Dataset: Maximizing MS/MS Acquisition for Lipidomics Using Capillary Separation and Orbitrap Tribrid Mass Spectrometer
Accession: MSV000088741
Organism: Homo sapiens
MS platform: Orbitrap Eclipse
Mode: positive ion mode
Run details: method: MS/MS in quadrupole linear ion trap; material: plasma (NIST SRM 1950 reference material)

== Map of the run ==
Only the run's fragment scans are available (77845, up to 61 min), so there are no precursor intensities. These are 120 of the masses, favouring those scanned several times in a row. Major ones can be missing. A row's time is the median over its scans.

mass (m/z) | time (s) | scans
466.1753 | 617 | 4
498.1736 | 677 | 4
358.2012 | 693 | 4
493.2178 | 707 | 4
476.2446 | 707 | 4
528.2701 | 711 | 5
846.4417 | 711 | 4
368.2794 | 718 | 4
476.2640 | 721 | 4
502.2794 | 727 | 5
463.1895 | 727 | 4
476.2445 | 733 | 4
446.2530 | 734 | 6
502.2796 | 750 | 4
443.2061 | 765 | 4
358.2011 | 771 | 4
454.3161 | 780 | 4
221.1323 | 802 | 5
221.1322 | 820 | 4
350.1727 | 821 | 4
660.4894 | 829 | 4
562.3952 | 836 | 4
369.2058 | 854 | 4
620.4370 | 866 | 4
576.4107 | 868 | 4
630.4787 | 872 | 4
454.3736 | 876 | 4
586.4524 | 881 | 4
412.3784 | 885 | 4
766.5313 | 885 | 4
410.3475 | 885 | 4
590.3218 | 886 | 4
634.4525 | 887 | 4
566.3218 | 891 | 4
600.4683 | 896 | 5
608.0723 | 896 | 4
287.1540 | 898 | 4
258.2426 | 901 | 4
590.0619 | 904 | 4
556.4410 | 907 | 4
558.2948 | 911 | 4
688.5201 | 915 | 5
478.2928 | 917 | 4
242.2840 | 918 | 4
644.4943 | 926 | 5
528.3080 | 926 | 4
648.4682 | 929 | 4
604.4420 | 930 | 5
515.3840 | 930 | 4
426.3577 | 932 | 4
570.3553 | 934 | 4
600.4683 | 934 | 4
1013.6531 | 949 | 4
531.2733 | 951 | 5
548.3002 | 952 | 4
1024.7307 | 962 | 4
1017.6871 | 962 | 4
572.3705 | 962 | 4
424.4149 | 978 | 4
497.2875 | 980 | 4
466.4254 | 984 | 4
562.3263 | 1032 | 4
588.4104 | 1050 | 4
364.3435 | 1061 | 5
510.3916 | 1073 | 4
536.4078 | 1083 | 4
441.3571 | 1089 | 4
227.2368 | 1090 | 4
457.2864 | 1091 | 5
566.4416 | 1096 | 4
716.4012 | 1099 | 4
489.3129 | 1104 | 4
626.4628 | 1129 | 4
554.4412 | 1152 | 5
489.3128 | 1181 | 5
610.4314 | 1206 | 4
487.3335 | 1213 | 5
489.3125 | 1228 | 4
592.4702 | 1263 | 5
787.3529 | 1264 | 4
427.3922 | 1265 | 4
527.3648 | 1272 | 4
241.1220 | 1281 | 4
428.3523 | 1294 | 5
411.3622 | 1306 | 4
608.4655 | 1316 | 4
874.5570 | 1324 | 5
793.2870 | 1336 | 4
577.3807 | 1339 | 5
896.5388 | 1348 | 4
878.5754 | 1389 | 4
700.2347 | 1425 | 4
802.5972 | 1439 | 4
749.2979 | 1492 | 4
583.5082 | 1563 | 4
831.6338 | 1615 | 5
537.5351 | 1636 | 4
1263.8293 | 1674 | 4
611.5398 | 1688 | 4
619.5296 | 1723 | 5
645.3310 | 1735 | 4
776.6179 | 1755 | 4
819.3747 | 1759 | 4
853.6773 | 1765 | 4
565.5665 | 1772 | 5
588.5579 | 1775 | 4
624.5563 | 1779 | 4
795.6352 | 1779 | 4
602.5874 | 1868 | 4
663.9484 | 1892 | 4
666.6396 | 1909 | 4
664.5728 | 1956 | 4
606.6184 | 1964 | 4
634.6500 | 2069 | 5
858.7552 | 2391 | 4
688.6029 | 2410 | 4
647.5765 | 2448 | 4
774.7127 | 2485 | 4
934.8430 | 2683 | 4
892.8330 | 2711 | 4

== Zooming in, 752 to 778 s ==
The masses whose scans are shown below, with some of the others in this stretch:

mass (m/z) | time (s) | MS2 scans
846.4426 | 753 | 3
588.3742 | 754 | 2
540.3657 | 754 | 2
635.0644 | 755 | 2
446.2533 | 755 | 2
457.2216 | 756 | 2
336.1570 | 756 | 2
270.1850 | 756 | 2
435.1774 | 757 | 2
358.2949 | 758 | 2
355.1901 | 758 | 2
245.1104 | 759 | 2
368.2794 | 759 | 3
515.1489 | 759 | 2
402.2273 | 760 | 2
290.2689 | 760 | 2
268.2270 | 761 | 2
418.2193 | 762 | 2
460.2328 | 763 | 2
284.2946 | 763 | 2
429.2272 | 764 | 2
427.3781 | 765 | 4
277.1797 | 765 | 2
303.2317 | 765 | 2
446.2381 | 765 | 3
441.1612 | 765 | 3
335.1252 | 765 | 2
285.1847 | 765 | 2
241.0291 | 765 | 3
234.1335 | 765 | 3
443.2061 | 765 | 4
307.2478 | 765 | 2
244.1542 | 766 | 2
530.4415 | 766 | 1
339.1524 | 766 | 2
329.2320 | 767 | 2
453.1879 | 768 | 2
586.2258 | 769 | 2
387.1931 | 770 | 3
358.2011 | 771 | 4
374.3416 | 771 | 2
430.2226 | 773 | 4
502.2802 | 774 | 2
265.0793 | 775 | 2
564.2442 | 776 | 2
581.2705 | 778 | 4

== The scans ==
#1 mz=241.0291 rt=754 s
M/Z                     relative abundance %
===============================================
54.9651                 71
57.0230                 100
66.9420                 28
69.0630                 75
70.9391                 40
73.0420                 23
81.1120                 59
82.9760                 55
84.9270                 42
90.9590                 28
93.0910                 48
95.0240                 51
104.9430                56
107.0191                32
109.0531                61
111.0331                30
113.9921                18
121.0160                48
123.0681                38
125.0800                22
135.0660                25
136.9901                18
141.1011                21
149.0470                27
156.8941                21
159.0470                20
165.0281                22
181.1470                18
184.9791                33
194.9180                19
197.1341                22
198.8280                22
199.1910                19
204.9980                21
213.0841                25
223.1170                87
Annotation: Tentative composition C12H10NaO2S+. Another ion of the same compound would help confirm this. Much of the strong signal is not assigned to this ion.

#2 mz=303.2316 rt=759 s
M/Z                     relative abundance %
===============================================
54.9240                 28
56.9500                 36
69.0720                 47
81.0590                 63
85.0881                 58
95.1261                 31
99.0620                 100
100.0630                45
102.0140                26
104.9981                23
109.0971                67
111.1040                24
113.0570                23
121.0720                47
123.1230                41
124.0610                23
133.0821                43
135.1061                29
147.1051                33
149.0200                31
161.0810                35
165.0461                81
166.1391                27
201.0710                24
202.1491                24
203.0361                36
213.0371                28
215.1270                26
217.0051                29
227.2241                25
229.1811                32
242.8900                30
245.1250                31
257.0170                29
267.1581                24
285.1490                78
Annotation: Tentative composition C20H31O2+.

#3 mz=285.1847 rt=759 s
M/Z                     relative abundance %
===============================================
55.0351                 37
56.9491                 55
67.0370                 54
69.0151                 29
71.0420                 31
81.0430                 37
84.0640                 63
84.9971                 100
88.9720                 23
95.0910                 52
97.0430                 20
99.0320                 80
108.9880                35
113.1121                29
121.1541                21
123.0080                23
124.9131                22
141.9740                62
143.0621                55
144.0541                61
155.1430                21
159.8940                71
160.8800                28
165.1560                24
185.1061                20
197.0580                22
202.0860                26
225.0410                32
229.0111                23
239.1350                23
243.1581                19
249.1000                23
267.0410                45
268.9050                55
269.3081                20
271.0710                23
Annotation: Unknown.

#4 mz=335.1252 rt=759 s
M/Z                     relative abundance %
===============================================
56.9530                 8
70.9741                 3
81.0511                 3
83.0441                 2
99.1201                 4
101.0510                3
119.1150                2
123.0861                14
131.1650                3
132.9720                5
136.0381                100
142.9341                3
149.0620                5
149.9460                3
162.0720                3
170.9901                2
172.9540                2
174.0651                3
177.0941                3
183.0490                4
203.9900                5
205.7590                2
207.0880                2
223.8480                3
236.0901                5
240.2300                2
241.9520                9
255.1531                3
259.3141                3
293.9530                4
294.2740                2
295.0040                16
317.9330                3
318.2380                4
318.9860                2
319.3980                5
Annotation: Tentative composition C17H15N6O2+. (p = 0.52).
Fragment ions:
  m/z 136.0381 C7H6NO2+

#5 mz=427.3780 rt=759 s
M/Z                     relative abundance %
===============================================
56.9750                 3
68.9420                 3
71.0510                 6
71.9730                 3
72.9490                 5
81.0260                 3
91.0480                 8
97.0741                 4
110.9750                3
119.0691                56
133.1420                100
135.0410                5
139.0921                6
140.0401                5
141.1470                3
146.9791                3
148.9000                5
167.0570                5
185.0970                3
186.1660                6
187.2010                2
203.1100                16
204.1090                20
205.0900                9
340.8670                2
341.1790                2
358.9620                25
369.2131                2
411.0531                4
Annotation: Ion formula C26H51O4+; adduct and structure open. A better scan would help confirm this. Much of the strong signal is not assigned to this ion.

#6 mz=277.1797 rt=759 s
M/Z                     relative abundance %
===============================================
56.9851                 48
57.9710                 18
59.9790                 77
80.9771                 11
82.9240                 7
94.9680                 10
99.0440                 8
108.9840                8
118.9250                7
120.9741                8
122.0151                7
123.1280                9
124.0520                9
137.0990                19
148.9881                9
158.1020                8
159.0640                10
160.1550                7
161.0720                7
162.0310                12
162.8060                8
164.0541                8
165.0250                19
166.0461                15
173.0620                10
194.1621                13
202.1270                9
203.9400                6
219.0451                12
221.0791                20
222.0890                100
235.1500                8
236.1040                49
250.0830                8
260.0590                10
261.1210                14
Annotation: No confident match or formula.

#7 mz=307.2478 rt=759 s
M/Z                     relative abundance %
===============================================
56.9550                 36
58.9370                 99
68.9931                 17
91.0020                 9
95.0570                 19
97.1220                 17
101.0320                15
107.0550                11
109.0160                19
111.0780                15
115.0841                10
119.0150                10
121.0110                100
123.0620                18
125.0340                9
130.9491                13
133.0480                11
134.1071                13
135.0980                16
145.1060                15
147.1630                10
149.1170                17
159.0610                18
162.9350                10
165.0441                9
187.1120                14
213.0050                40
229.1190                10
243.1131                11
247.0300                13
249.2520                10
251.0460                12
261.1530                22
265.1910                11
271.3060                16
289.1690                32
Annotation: No annotation.

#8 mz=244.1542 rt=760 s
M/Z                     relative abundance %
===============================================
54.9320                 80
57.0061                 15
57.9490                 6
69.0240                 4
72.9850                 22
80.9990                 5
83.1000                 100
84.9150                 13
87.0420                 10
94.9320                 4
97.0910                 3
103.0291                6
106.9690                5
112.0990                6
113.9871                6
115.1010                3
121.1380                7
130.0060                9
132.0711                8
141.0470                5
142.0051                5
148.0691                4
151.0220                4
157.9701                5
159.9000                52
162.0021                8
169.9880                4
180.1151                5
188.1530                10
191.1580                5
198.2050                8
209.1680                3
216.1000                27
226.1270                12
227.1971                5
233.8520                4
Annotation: Tentative composition C12H22NO4+. Much of the strong signal is not assigned to this ion.

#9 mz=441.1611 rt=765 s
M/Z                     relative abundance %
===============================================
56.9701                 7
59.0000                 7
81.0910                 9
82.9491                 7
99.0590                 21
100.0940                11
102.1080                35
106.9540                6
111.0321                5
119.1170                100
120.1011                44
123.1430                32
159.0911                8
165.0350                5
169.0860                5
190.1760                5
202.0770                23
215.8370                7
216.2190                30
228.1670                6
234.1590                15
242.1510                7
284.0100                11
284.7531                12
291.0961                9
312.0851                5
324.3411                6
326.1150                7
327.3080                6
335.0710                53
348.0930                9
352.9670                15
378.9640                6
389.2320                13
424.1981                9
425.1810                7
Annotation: Not annotated.

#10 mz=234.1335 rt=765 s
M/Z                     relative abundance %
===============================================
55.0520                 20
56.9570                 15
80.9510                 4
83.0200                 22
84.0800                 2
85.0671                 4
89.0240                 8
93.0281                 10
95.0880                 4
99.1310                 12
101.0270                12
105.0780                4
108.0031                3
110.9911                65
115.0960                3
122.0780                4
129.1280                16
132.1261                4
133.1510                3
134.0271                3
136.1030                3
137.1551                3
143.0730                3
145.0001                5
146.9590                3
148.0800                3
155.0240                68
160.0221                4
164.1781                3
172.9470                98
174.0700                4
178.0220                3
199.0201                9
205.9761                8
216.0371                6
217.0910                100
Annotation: Tentative composition C10H20NO5+. Much of the strong signal is not assigned to this ion.

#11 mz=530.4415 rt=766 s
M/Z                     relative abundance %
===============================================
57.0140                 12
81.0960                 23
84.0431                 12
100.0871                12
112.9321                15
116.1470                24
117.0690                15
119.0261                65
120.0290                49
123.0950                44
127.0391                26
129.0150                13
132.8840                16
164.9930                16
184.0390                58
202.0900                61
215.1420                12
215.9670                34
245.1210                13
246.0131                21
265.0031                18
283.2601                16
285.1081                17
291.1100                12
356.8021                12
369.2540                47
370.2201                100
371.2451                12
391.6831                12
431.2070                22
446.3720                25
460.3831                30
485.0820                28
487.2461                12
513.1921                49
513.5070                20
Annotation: Tentative composition C30H60NO6+. Much of the strong signal is not assigned to this ion.

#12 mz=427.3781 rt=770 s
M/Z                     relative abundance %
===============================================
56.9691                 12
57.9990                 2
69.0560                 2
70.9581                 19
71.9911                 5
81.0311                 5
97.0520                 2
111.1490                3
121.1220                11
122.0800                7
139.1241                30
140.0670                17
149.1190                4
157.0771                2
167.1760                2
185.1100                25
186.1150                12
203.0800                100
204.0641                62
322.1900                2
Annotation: Ion formula C26H51O4+; adduct and structure open. A better scan would help confirm this. Much of the strong signal is not assigned to this ion.

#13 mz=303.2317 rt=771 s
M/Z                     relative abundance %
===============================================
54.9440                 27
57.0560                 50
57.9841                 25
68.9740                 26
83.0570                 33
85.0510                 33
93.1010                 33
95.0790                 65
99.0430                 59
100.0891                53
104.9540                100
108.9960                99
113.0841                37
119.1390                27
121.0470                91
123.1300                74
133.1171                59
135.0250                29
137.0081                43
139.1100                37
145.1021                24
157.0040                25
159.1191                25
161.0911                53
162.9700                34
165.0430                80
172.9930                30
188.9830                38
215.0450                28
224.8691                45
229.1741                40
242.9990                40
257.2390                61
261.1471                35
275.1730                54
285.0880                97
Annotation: Tentative composition C20H31O2+.

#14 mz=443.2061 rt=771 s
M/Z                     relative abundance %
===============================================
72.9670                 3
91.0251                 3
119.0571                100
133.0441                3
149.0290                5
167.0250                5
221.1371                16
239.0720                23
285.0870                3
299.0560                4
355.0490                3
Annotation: Tentative composition C25H31O7+. Another ion of the same compound would help confirm this. Much of the strong signal is not assigned to this ion.

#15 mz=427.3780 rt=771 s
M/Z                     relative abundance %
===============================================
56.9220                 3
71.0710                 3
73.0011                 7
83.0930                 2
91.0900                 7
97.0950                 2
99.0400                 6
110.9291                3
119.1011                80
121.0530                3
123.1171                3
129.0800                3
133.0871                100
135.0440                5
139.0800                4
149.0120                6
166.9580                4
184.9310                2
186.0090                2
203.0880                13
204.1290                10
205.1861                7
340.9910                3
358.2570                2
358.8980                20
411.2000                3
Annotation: Ion formula C26H51O4+; adduct and structure open. A better scan would help confirm this. Much of the strong signal is not assigned to this ion.

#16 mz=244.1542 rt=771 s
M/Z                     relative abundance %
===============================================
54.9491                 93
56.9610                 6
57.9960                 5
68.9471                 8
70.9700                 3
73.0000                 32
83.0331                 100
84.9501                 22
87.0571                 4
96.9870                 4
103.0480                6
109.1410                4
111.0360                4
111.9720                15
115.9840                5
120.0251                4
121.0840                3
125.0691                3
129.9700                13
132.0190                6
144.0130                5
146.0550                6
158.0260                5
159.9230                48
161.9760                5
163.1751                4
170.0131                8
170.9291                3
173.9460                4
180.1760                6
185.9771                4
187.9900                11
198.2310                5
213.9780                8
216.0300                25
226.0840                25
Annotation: Tentative composition C12H22NO4+. Much of the strong signal is not assigned to this ion.

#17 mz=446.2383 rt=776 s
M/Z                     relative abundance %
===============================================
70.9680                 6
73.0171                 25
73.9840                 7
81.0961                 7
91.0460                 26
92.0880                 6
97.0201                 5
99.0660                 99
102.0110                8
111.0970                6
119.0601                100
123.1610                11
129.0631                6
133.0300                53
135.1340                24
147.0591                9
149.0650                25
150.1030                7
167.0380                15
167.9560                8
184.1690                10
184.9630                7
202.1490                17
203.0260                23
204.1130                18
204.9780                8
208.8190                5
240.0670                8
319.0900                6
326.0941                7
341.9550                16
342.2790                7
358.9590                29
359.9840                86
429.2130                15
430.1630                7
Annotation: Tentative composition C21H36NO9+. A better scan would help confirm this. Much of the strong signal is not assigned to this ion.

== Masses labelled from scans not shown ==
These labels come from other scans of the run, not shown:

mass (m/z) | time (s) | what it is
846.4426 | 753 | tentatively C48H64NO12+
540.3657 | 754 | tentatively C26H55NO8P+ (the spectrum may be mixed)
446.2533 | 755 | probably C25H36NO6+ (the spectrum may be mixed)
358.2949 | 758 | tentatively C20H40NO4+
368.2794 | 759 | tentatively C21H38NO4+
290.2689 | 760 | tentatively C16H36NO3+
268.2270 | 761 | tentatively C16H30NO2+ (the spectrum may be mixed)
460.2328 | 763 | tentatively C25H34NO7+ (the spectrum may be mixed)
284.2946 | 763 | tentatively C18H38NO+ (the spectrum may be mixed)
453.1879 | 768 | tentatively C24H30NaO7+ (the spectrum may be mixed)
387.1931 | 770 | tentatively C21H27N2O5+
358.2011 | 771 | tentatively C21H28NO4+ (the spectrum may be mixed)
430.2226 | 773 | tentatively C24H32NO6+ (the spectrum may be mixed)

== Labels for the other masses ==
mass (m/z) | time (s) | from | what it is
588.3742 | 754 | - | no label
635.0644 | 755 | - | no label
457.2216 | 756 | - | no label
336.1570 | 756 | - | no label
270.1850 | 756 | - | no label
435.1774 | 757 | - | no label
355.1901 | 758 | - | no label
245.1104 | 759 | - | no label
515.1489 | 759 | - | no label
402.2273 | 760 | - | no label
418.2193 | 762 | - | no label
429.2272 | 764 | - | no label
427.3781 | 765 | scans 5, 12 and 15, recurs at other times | probably C26H51O4+ (the spectrum may be mixed) (perhaps background, or a peak's tail)
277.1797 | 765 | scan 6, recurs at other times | no label (perhaps background, or a peak's tail)
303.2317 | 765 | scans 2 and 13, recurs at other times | tentatively C20H31O2+ (perhaps background, or a peak's tail)
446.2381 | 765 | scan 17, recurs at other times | tentatively C21H36NO9+ (the spectrum may be mixed) (perhaps background, or a peak's tail)
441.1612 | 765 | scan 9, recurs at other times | no label (perhaps background, or a peak's tail)
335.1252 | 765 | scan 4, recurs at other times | tentatively C17H15N6O2+ (perhaps background, or a peak's tail)
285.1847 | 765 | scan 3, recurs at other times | no label (perhaps background, or a peak's tail)
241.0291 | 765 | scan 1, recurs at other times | tentatively C12H10NaO2S+ (the spectrum may be mixed) (perhaps background, or a peak's tail)
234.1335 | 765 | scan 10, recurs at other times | tentatively C10H20NO5+ (the spectrum may be mixed) (perhaps background, or a peak's tail)
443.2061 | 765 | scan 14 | tentatively C25H31O7+ (the spectrum may be mixed)
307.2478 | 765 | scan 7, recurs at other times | no label (perhaps background, or a peak's tail)
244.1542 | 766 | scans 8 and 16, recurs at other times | tentatively C12H22NO4+ (the spectrum may be mixed) (perhaps background, or a peak's tail)
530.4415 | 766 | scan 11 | tentatively C30H60NO6+ (the spectrum may be mixed)
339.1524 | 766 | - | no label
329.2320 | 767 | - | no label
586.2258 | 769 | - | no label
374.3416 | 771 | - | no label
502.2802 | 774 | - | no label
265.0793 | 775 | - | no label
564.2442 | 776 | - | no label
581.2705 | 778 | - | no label